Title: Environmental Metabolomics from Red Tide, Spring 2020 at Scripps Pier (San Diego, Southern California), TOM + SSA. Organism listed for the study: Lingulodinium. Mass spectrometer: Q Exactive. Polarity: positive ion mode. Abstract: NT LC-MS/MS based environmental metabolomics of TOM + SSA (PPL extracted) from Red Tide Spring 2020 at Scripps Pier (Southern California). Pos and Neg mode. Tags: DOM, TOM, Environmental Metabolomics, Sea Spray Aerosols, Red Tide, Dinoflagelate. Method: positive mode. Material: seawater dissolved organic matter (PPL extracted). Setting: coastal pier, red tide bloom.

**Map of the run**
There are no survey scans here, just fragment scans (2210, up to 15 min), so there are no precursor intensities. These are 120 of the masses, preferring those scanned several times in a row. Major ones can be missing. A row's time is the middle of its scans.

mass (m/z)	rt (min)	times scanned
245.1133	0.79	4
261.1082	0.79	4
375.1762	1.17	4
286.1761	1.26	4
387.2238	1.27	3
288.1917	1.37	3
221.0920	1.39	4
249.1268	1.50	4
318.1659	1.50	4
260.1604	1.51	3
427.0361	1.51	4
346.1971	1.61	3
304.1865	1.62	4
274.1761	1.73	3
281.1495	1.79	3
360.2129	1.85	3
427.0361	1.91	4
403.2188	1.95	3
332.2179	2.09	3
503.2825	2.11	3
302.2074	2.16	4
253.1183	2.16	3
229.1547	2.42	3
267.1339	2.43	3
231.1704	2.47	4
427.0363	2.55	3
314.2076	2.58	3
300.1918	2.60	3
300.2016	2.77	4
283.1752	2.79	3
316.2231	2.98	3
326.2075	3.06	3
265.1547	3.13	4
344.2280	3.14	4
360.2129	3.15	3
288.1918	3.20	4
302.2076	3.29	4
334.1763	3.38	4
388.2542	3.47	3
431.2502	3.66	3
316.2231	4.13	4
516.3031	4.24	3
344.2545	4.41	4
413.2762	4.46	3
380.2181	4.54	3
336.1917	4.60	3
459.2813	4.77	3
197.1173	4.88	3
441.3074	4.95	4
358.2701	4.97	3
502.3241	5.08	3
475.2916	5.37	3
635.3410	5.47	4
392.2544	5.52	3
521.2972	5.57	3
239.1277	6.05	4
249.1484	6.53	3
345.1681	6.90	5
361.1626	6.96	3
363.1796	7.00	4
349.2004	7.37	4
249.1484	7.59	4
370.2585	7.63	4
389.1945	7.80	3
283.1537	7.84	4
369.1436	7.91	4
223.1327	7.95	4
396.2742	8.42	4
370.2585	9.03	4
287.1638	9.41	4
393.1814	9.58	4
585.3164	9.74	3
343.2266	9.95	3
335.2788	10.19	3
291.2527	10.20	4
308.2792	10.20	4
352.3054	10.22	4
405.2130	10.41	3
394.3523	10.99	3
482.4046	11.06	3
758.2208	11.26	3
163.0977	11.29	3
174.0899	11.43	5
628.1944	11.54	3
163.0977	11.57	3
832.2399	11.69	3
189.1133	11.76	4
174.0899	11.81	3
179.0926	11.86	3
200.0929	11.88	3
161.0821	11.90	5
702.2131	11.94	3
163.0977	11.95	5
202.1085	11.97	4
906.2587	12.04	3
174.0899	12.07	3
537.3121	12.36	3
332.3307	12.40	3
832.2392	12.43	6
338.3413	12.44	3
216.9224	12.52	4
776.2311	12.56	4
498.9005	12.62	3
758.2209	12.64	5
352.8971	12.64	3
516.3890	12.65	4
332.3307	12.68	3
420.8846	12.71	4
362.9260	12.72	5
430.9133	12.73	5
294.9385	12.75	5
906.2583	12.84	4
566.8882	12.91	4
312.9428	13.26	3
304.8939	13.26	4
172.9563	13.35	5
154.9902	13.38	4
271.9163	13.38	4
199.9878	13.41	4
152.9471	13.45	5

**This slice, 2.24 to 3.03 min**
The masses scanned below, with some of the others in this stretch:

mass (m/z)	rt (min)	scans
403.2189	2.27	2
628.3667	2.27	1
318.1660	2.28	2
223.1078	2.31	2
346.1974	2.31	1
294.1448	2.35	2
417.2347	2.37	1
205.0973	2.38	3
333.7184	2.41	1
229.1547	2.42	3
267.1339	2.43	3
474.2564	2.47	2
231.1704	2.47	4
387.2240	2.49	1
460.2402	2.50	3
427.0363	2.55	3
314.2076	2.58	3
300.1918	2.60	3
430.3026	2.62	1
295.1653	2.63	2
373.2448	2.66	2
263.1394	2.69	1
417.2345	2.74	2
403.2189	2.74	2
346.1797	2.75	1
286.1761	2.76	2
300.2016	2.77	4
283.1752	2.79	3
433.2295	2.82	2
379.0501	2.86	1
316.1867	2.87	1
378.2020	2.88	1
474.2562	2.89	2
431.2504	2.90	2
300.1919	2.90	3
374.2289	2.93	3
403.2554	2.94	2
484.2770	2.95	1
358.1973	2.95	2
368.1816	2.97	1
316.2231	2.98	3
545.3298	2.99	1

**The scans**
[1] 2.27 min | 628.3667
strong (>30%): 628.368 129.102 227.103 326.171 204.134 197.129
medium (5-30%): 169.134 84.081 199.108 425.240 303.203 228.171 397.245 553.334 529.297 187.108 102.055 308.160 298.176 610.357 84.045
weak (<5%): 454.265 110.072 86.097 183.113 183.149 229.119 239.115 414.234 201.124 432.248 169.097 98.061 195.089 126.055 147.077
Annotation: Ion formula probably C28H50N7O9+.
Annotated peaks:
m/z 84.045 C4H6NO+
m/z 84.081 C5H10N+
m/z 86.097 C5H12N+
m/z 102.055 C4H8NO2+
m/z 110.072 C5H8N3+
m/z 129.102 C6H13N2O+
m/z 169.134 C9H17N2O+
m/z 183.113 C9H15N2O2+
m/z 183.149 C10H19N2O+
m/z 187.108 C8H15N2O3+
m/z 197.129 C10H17N2O2+
m/z 199.108 C9H15N2O3+
m/z 201.124 C9H17N2O3+
m/z 204.134 C8H18N3O3+
m/z 227.103 C10H15N2O4+
m/z 228.171 C11H22N3O2+
m/z 229.119 C10H17N2O4+
m/z 239.115 C10H15N4O3+
m/z 298.176 C14H24N3O4+
m/z 303.203 C13H27N4O4+
m/z 308.160 C15H22N3O4+
m/z 326.171 C15H24N3O5+
m/z 414.234 C18H32N5O6+
m/z 425.240 C20H33N4O6+
m/z 454.265 C21H36N5O6+
m/z 529.297 C23H41N6O8+
m/z 553.334 C26H45N6O7+
m/z 610.357 C28H48N7O8+
m/z 628.368 C28H50N7O9+ (precursor)

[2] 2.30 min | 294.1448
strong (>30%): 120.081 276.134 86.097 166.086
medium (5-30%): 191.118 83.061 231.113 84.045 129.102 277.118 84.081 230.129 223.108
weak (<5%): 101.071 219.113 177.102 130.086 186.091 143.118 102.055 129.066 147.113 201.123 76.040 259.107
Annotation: [M+H]+ of C14H19N3O4; a weak lead is Gln-Phe, NC(=O)CCC(N)C(=O)NC(Cc1ccccc1)C(=O)O or something close to it. Class: Carboxylic acids and derivatives.
Annotated peaks:
m/z 83.061 C4H7N2+
m/z 84.045 C4H6NO+
m/z 84.081 C5H10N+
m/z 86.097 C5H12N+
m/z 101.071 C4H9N2O+
m/z 120.081 C8H10N+
m/z 129.102 C6H13N2O+
m/z 166.086 C9H12NO2+
m/z 177.102 C10H13N2O+
m/z 191.118 C11H15N2O+
m/z 219.113 C12H15N2O2+
m/z 223.108 C11H15N2O3+
m/z 230.129 C13H16N3O+
m/z 231.113 C13H15N2O2+
m/z 276.134 C14H18N3O3+
m/z 277.118 C14H17N2O4+

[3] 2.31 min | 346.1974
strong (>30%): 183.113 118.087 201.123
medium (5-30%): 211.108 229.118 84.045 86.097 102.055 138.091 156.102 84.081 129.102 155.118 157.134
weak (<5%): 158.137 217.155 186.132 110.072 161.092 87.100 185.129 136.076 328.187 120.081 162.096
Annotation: [M+H]+ of C15H27N3O6; a weak lead is Glu-Val-Val, CC(C)C(NC(=O)C(NC(=O)C(N)CCC(=O)O)C(C)C)C(=O)O or something close to it. Class: Polypeptides.
Annotated peaks:
m/z 84.045 C4H6NO+
m/z 84.081 C5H10N+
m/z 86.097 C5H12N+
m/z 102.055 C4H8NO2+
m/z 118.087 C5H12NO2+
m/z 129.102 C6H13N2O+
m/z 138.091 C8H12NO+
m/z 155.118 C8H15N2O+
m/z 156.102 C8H14NO2+
m/z 157.134 C8H17N2O+
m/z 183.113 C9H15N2O2+
m/z 201.123 C9H17N2O3+
m/z 211.108 C10H15N2O3+
m/z 217.155 C10H21N2O3+
m/z 229.118 C10H17N2O4+

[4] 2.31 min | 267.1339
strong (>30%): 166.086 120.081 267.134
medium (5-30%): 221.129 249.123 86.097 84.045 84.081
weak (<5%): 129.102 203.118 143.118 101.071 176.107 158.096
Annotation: [M+H]+ of C13H18N2O4; probably H-Thr-Phe-OH, CC(O)C(N)C(=O)NC(Cc1ccccc1)C(=O)O or a near isomer. Class: Carboxylic acids and derivatives.
Annotated peaks:
m/z 84.045 C4H6NO+
m/z 84.081 C5H10N+
m/z 86.097 C5H12N+
m/z 120.081 C8H10N+
m/z 129.102 C6H13N2O+
m/z 143.118 C7H15N2O+
m/z 166.086 C9H12NO2+
m/z 203.118 C12H15N2O+
m/z 221.129 C12H17N2O2+
m/z 249.123 C13H17N2O3+
m/z 267.134 C13H19N2O4+ (precursor)

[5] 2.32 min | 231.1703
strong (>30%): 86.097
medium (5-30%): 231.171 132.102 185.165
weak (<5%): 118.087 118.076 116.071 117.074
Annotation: Likely formula C11H22N2O3 ([M+H]+, ion C11H23N2O3+). Class: Carboxylic acids and derivatives.
Annotated peaks:
m/z 86.097 C5H12N+
m/z 132.102 C6H14NO2+
m/z 185.165 C10H21N2O+
m/z 231.171 C11H23N2O3+ (precursor)

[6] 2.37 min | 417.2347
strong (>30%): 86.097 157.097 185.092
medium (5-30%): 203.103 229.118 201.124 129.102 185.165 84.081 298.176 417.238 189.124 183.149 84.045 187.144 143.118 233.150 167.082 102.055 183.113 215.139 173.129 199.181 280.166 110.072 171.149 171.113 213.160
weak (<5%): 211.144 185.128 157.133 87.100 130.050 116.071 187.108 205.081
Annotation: Likely formula C18H32N4O7 ([M+H]+, ion C18H33N4O7+).
Annotated peaks:
m/z 84.045 C4H6NO+
m/z 84.081 C5H10N+
m/z 86.097 C5H12N+
m/z 102.055 C4H8NO2+
m/z 110.072 C5H8N3+
m/z 129.102 C6H13N2O+
m/z 143.118 C7H15N2O+
m/z 157.097 C7H13N2O2+
m/z 157.133 C8H17N2O+
m/z 167.082 C8H11N2O2+
m/z 171.113 C8H15N2O2+
m/z 171.149 C9H19N2O+
m/z 173.129 C8H17N2O2+
m/z 183.113 C9H15N2O2+
m/z 183.149 C10H19N2O+
m/z 185.092 C8H13N2O3+
m/z 185.128 C9H17N2O2+
m/z 185.165 C10H21N2O+
m/z 187.144 C9H19N2O2+
m/z 189.124 C8H17N2O3+
m/z 199.181 C11H23N2O+
m/z 201.124 C9H17N2O3+
m/z 203.103 C8H15N2O4+
m/z 211.144 C11H19N2O2+
m/z 213.160 C11H21N2O2+
m/z 215.139 C10H19N2O3+
m/z 229.118 C10H17N2O4+
m/z 233.150 C10H21N2O4+
m/z 280.166 C14H22N3O3+
m/z 298.176 C14H24N3O4+
m/z 417.238 C18H33N4O7+ (precursor)

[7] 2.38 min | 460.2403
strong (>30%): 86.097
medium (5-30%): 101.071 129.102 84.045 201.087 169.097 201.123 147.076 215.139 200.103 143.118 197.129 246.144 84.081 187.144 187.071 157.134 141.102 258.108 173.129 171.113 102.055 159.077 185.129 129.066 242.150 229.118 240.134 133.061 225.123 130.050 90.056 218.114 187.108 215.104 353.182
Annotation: Likely formula C19H33N5O8 ([M+H]+, ion C19H34N5O8+). A better scan would help confirm this.
Annotated peaks:
m/z 84.045 C4H6NO+
m/z 84.081 C5H10N+
m/z 86.097 C5H12N+
m/z 90.056 C3H8NO2+
m/z 101.071 C4H9N2O+
m/z 102.055 C4H8NO2+
m/z 129.066 C5H9N2O2+
m/z 129.102 C6H13N2O+
m/z 130.050 C5H8NO3+
m/z 133.061 C4H9N2O3+
m/z 141.102 C7H13N2O+
m/z 143.118 C7H15N2O+
m/z 147.076 C5H11N2O3+
m/z 157.134 C8H17N2O+
m/z 159.077 C6H11N2O3+
m/z 169.097 C8H13N2O2+
m/z 171.113 C8H15N2O2+
m/z 173.129 C8H17N2O2+
m/z 185.129 C9H17N2O2+
m/z 187.071 C7H11N2O4+
m/z 187.108 C8H15N2O3+
m/z 187.144 C9H19N2O2+
m/z 197.129 C10H17N2O2+
m/z 200.103 C8H14N3O3+
m/z 201.087 C8H13N2O4+
m/z 201.123 C9H17N2O3+
m/z 215.104 C9H15N2O4+
m/z 215.139 C10H19N2O3+
m/z 218.114 C8H16N3O4+
m/z 225.123 C11H17N2O3+
m/z 229.118 C10H17N2O4+
m/z 240.134 C11H18N3O3+
m/z 242.150 C11H20N3O3+
m/z 246.144 C10H20N3O4+
m/z 258.108 C10H16N3O5+
m/z 353.182 C16H25N4O5+

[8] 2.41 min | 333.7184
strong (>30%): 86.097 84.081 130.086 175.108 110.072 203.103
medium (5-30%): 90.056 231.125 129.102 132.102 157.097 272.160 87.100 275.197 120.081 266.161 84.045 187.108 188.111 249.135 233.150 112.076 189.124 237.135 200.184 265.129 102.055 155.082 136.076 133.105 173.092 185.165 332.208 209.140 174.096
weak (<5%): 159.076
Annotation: Low-mass fragments fit 132.102 C6H14NO2+, 130.086 C6H12NO2+, 129.102 C6H13N2O+, 120.081 C8H10N+, 112.076 C6H10NO+, 110.072 C5H8N3+, 102.055 C4H8NO2+, 90.056 C3H8NO2+, 86.097 C5H12N+, 84.081 C5H10N+, 84.045 C4H6NO+.

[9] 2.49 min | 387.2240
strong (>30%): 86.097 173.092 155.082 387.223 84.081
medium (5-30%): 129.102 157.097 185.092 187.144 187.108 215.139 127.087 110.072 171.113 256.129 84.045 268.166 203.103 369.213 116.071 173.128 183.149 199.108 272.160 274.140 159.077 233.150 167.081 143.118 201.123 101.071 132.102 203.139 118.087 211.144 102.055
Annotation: Ion formula probably C17H31N4O6+.
Annotated peaks:
m/z 84.045 C4H6NO+
m/z 84.081 C5H10N+
m/z 86.097 C5H12N+
m/z 101.071 C4H9N2O+
m/z 102.055 C4H8NO2+
m/z 110.072 C5H8N3+
m/z 116.071 C5H10NO2+
m/z 118.087 C5H12NO2+
m/z 127.087 C6H11N2O+
m/z 129.102 C6H13N2O+
m/z 132.102 C6H14NO2+
m/z 143.118 C7H15N2O+
m/z 155.082 C7H11N2O2+
m/z 157.097 C7H13N2O2+
m/z 159.077 C6H11N2O3+
m/z 167.081 C8H11N2O2+
m/z 171.113 C8H15N2O2+
m/z 173.092 C7H13N2O3+
m/z 173.128 C8H17N2O2+
m/z 183.149 C10H19N2O+
m/z 185.092 C8H13N2O3+
m/z 187.108 C8H15N2O3+
m/z 187.144 C9H19N2O2+
m/z 199.108 C9H15N2O3+
m/z 201.123 C9H17N2O3+
m/z 203.103 C8H15N2O4+
m/z 203.139 C9H19N2O3+
m/z 211.144 C11H19N2O2+
m/z 215.139 C10H19N2O3+
m/z 233.150 C10H21N2O4+
m/z 256.129 C11H18N3O4+
m/z 268.166 C13H22N3O3+
m/z 272.160 C12H22N3O4+
m/z 274.140 C11H20N3O5+
m/z 369.213 C17H29N4O5+
m/z 387.223 C17H31N4O6+ (precursor)

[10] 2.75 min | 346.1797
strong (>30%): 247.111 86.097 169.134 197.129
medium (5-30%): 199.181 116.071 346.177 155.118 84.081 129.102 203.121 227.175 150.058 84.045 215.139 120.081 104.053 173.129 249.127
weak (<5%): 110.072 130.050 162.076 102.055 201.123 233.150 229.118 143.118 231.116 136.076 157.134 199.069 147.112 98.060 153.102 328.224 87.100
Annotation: Likely formula C15H27N3O4S ([M+H]+, ion C15H28N3O4S+).
Annotated peaks:
m/z 84.045 C4H6NO+
m/z 84.081 C5H10N+
m/z 86.097 C5H12N+
m/z 104.053 C4H10NS+
m/z 110.072 C5H8N3+
m/z 116.071 C5H10NO2+
m/z 120.081 C8H10N+
m/z 129.102 C6H13N2O+
m/z 130.050 C5H8NO3+
m/z 150.058 C5H12NO2S+
m/z 155.118 C8H15N2O+
m/z 162.076 C6H12NO4+
m/z 169.134 C9H17N2O+
m/z 173.129 C8H17N2O2+
m/z 197.129 C10H17N2O2+
m/z 199.181 C11H23N2O+
m/z 203.121 C9H19N2OS+
m/z 215.139 C10H19N2O3+
m/z 227.175 C12H23N2O2+
m/z 247.111 C10H19N2O3S+
m/z 249.127 C10H21N2O3S+
m/z 346.177 C15H28N3O4S+ (precursor)
Possible structures (probability):
Leu-Thr-Met, CSCCC(NC(=O)C(NC(=O)C(N)CC(C)C)C(C)O)C(=O)O as [M+H-H2O]+ (0.13)
CC=C(NC(=O)C(N)CC(C)C)C(=O)NC(CCSC)C(=O)O as [M+H]+ (in silico) (0.04)
CC=C(N)C(=O)NC(C(=O)NC(CCSC)C(=O)O)C(C)CC as [M+H]+ (in silico) (0.03)
something else (0.80)

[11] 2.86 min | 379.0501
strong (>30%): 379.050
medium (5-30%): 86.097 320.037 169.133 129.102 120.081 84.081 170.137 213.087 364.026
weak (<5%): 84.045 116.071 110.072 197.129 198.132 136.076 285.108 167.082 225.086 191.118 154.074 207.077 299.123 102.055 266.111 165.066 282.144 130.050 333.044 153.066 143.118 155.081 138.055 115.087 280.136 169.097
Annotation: Mass differences fit CH2O2 to 333.044. Low-mass fragments fit 138.055 C7H8NO2+, 136.076 C8H10NO+, 130.050 C5H8NO3+, 129.102 C6H13N2O+, 120.081 C8H10N+, 116.071 C5H10NO2+, 115.087 C5H11N2O+, 102.055 C4H8NO2+, 86.097 C5H12N+, 84.081 C5H10N+, 84.045 C4H6NO+.

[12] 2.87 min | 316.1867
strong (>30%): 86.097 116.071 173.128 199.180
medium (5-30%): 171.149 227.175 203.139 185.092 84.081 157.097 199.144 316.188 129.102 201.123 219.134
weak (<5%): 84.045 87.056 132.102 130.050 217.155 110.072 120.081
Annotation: Likely formula C14H25N3O5 ([M+H]+, ion C14H26N3O5+). Class: Carboxylic acids and derivatives.
Annotated peaks:
m/z 84.045 C4H6NO+
m/z 84.081 C5H10N+
m/z 86.097 C5H12N+
m/z 116.071 C5H10NO2+
m/z 129.102 C6H13N2O+
m/z 157.097 C7H13N2O2+
m/z 171.149 C9H19N2O+
m/z 173.128 C8H17N2O2+
m/z 185.092 C8H13N2O3+
m/z 199.144 C10H19N2O2+
m/z 199.180 C11H23N2O+
m/z 201.123 C9H17N2O3+
m/z 203.139 C9H19N2O3+
m/z 219.134 C9H19N2O4+
m/z 227.175 C12H23N2O2+
m/z 316.188 C14H26N3O5+ (precursor)
Possible structures for C14H25N3O5 [M+H]+ (probability):
Ser-Ile-Pro, CCC(C)C(NC(=O)C(N)CO)C(=O)N1CCCC1C(=O)O (0.17)
Ser-Leu-Pro, CC(C)CC(NC(=O)C(N)CO)C(=O)N1CCCC1C(=O)O (0.05)
Ile-Ser-Pro, CCC(C)C(N)C(=O)NC(CO)C(=O)N1CCCC1C(=O)O (0.05)
something else (0.73)

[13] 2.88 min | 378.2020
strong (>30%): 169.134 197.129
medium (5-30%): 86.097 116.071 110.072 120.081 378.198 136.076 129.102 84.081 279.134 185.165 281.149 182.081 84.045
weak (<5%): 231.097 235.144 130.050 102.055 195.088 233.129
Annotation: Likely formula C19H27N3O5 ([M+H]+, ion C19H28N3O5+).
Annotated peaks:
m/z 84.045 C4H6NO+
m/z 84.081 C5H10N+
m/z 86.097 C5H12N+
m/z 110.072 C5H8N3+
m/z 116.071 C5H10NO2+
m/z 120.081 C8H10N+
m/z 129.102 C6H13N2O+
m/z 136.076 C8H10NO+
m/z 169.134 C9H17N2O+
m/z 182.081 C9H12NO3+
m/z 185.165 C10H21N2O+
m/z 197.129 C10H17N2O2+
m/z 231.097 C9H15N2O5+
m/z 235.144 C13H19N2O2+
m/z 279.134 C14H19N2O4+
m/z 281.149 C14H21N2O4+

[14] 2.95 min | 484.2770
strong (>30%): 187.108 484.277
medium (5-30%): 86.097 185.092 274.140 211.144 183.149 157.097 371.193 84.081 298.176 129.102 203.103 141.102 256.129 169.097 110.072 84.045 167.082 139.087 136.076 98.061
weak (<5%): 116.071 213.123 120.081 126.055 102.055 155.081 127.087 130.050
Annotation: Ion formula probably C22H38N5O7+.
Annotated peaks:
m/z 84.045 C4H6NO+
m/z 84.081 C5H10N+
m/z 86.097 C5H12N+
m/z 98.061 C5H8NO+
m/z 110.072 C5H8N3+
m/z 116.071 C5H10NO2+
m/z 120.081 C8H10N+
m/z 129.102 C6H13N2O+
m/z 136.076 C8H10NO+
m/z 139.087 C7H11N2O+
m/z 141.102 C7H13N2O+
m/z 157.097 C7H13N2O2+
m/z 167.082 C8H11N2O2+
m/z 169.097 C8H13N2O2+
m/z 183.149 C10H19N2O+
m/z 185.092 C8H13N2O3+
m/z 187.108 C8H15N2O3+
m/z 203.103 C8H15N2O4+
m/z 211.144 C11H19N2O2+
m/z 213.123 C10H17N2O3+
m/z 256.129 C11H18N3O4+
m/z 274.140 C11H20N3O5+
m/z 298.176 C14H24N3O4+
m/z 371.193 C16H27N4O6+
m/z 484.277 C22H38N5O7+ (precursor)

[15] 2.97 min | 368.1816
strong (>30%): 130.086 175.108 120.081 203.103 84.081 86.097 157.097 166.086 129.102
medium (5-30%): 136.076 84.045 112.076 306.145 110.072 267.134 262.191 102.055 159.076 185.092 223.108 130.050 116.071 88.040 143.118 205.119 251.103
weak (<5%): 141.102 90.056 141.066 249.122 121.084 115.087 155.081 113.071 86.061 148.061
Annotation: [M+H]+ of C17H25N3O6; a weak lead is Thr-Thr-Phe, CC(O)C(N)C(=O)NC(C(=O)NC(Cc1ccccc1)C(=O)O)C(C)O or something close to it. Class: Polypeptides.
Annotated peaks:
m/z 84.045 C4H6NO+
m/z 84.081 C5H10N+
m/z 86.097 C5H12N+
m/z 88.040 C3H6NO2+
m/z 90.056 C3H8NO2+
m/z 102.055 C4H8NO2+
m/z 110.072 C5H8N3+
m/z 112.076 C6H10NO+
m/z 113.071 C5H9N2O+
m/z 115.087 C5H11N2O+
m/z 116.071 C5H10NO2+
m/z 120.081 C8H10N+
m/z 129.102 C6H13N2O+
m/z 130.050 C5H8NO3+
m/z 130.086 C6H12NO2+
m/z 136.076 C8H10NO+
m/z 141.066 C6H9N2O2+
m/z 141.102 C7H13N2O+
m/z 143.118 C7H15N2O+
m/z 155.081 C7H11N2O2+
m/z 157.097 C7H13N2O2+
m/z 159.076 C6H11N2O3+
m/z 166.086 C9H12NO2+
m/z 175.108 C7H15N2O3+
m/z 185.092 C8H13N2O3+
m/z 203.103 C8H15N2O4+
m/z 205.119 C8H17N2O4+
m/z 223.108 C11H15N2O3+
m/z 251.103 C12H15N2O4+
m/z 262.191 C15H24N3O+
m/z 267.134 C13H19N2O4+
m/z 306.145 C15H20N3O4+

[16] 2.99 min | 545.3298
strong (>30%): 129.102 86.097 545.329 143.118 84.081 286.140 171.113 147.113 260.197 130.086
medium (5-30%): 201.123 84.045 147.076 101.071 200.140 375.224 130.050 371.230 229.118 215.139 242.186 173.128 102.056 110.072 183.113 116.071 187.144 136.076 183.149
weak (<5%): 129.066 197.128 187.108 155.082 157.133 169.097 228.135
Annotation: Ion formula probably C24H45N6O8+.
Annotated peaks:
m/z 84.045 C4H6NO+
m/z 84.081 C5H10N+
m/z 86.097 C5H12N+
m/z 101.071 C4H9N2O+
m/z 102.056 C4H8NO2+
m/z 110.072 C5H8N3+
m/z 116.071 C5H10NO2+
m/z 129.066 C5H9N2O2+
m/z 129.102 C6H13N2O+
m/z 130.050 C5H8NO3+
m/z 130.086 C6H12NO2+
m/z 136.076 C8H10NO+
m/z 143.118 C7H15N2O+
m/z 147.076 C5H11N2O3+
m/z 147.113 C6H15N2O2+
m/z 155.082 C7H11N2O2+
m/z 157.133 C8H17N2O+
m/z 169.097 C8H13N2O2+
m/z 171.113 C8H15N2O2+
m/z 173.128 C8H17N2O2+
m/z 183.113 C9H15N2O2+
m/z 183.149 C10H19N2O+
m/z 187.108 C8H15N2O3+
m/z 187.144 C9H19N2O2+
m/z 197.128 C10H17N2O2+
m/z 200.140 C9H18N3O2+
m/z 201.123 C9H17N2O3+
m/z 215.139 C10H19N2O3+
m/z 228.135 C10H18N3O3+
m/z 229.118 C10H17N2O4+
m/z 242.186 C12H24N3O2+
m/z 260.197 C12H26N3O3+
m/z 286.140 C12H20N3O5+
m/z 371.230 C17H31N4O5+
m/z 375.224 C16H31N4O6+
m/z 545.329 C24H45N6O8+ (precursor)

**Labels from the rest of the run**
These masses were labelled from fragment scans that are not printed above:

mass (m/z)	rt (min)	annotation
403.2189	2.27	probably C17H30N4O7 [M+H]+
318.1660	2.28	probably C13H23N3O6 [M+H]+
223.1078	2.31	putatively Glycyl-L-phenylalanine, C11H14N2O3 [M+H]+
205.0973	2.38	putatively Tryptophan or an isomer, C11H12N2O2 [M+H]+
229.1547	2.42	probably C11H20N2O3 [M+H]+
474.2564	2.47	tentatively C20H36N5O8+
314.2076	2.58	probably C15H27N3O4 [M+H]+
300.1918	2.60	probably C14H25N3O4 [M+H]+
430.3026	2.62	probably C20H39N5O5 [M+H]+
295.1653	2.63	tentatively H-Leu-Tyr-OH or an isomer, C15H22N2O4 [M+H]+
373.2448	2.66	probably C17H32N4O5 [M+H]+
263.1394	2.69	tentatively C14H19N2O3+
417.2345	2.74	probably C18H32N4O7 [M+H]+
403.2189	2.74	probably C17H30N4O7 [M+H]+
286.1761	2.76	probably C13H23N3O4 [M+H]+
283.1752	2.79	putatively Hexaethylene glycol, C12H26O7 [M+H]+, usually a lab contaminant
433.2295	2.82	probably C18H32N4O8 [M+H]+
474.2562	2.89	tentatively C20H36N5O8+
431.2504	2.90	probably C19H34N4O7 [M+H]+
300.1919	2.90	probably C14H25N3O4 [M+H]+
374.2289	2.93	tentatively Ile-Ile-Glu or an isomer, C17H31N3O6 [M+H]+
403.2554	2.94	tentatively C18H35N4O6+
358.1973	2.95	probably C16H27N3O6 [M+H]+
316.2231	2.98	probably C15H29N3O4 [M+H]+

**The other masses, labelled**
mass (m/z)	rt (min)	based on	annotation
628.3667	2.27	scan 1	tentatively C28H50N7O9+
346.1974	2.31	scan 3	tentatively Glu-Val-Val or an isomer, C15H27N3O6 [M+H]+
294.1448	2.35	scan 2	tentatively Gln-Phe or an isomer, C14H19N3O4 [M+H]+
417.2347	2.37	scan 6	probably C18H32N4O7 [M+H]+
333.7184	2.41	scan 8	unknown
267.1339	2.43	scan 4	likely H-Thr-Phe-OH or an isomer, C13H18N2O4 [M+H]+
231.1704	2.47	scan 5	probably C11H22N2O3 [M+H]+
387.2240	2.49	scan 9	tentatively C17H31N4O6+
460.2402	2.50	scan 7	probably C19H33N5O8 [M+H]+
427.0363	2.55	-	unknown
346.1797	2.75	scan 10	probably C15H27N3O4S [M+H]+
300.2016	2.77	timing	probably [M+NH4]+ of the molecule that gives 283.1752 (putatively Hexaethylene glycol), usually a lab contaminant
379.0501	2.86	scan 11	unknown
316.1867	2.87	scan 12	probably C14H25N3O5 [M+H]+
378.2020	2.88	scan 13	probably C19H27N3O5 [M+H]+
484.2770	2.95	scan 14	tentatively C22H38N5O7+
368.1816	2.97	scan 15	tentatively Thr-Thr-Phe or an isomer, C17H25N3O6 [M+H]+
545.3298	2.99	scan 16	tentatively C24H45N6O8+

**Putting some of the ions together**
- At 2.79 min, 2 masses probably come from one molecule, putatively Hexaethylene glycol (C12H26O7), usually a lab contaminant: 283.1752 [M+H]+ and 300.2016 [M+NH4]+.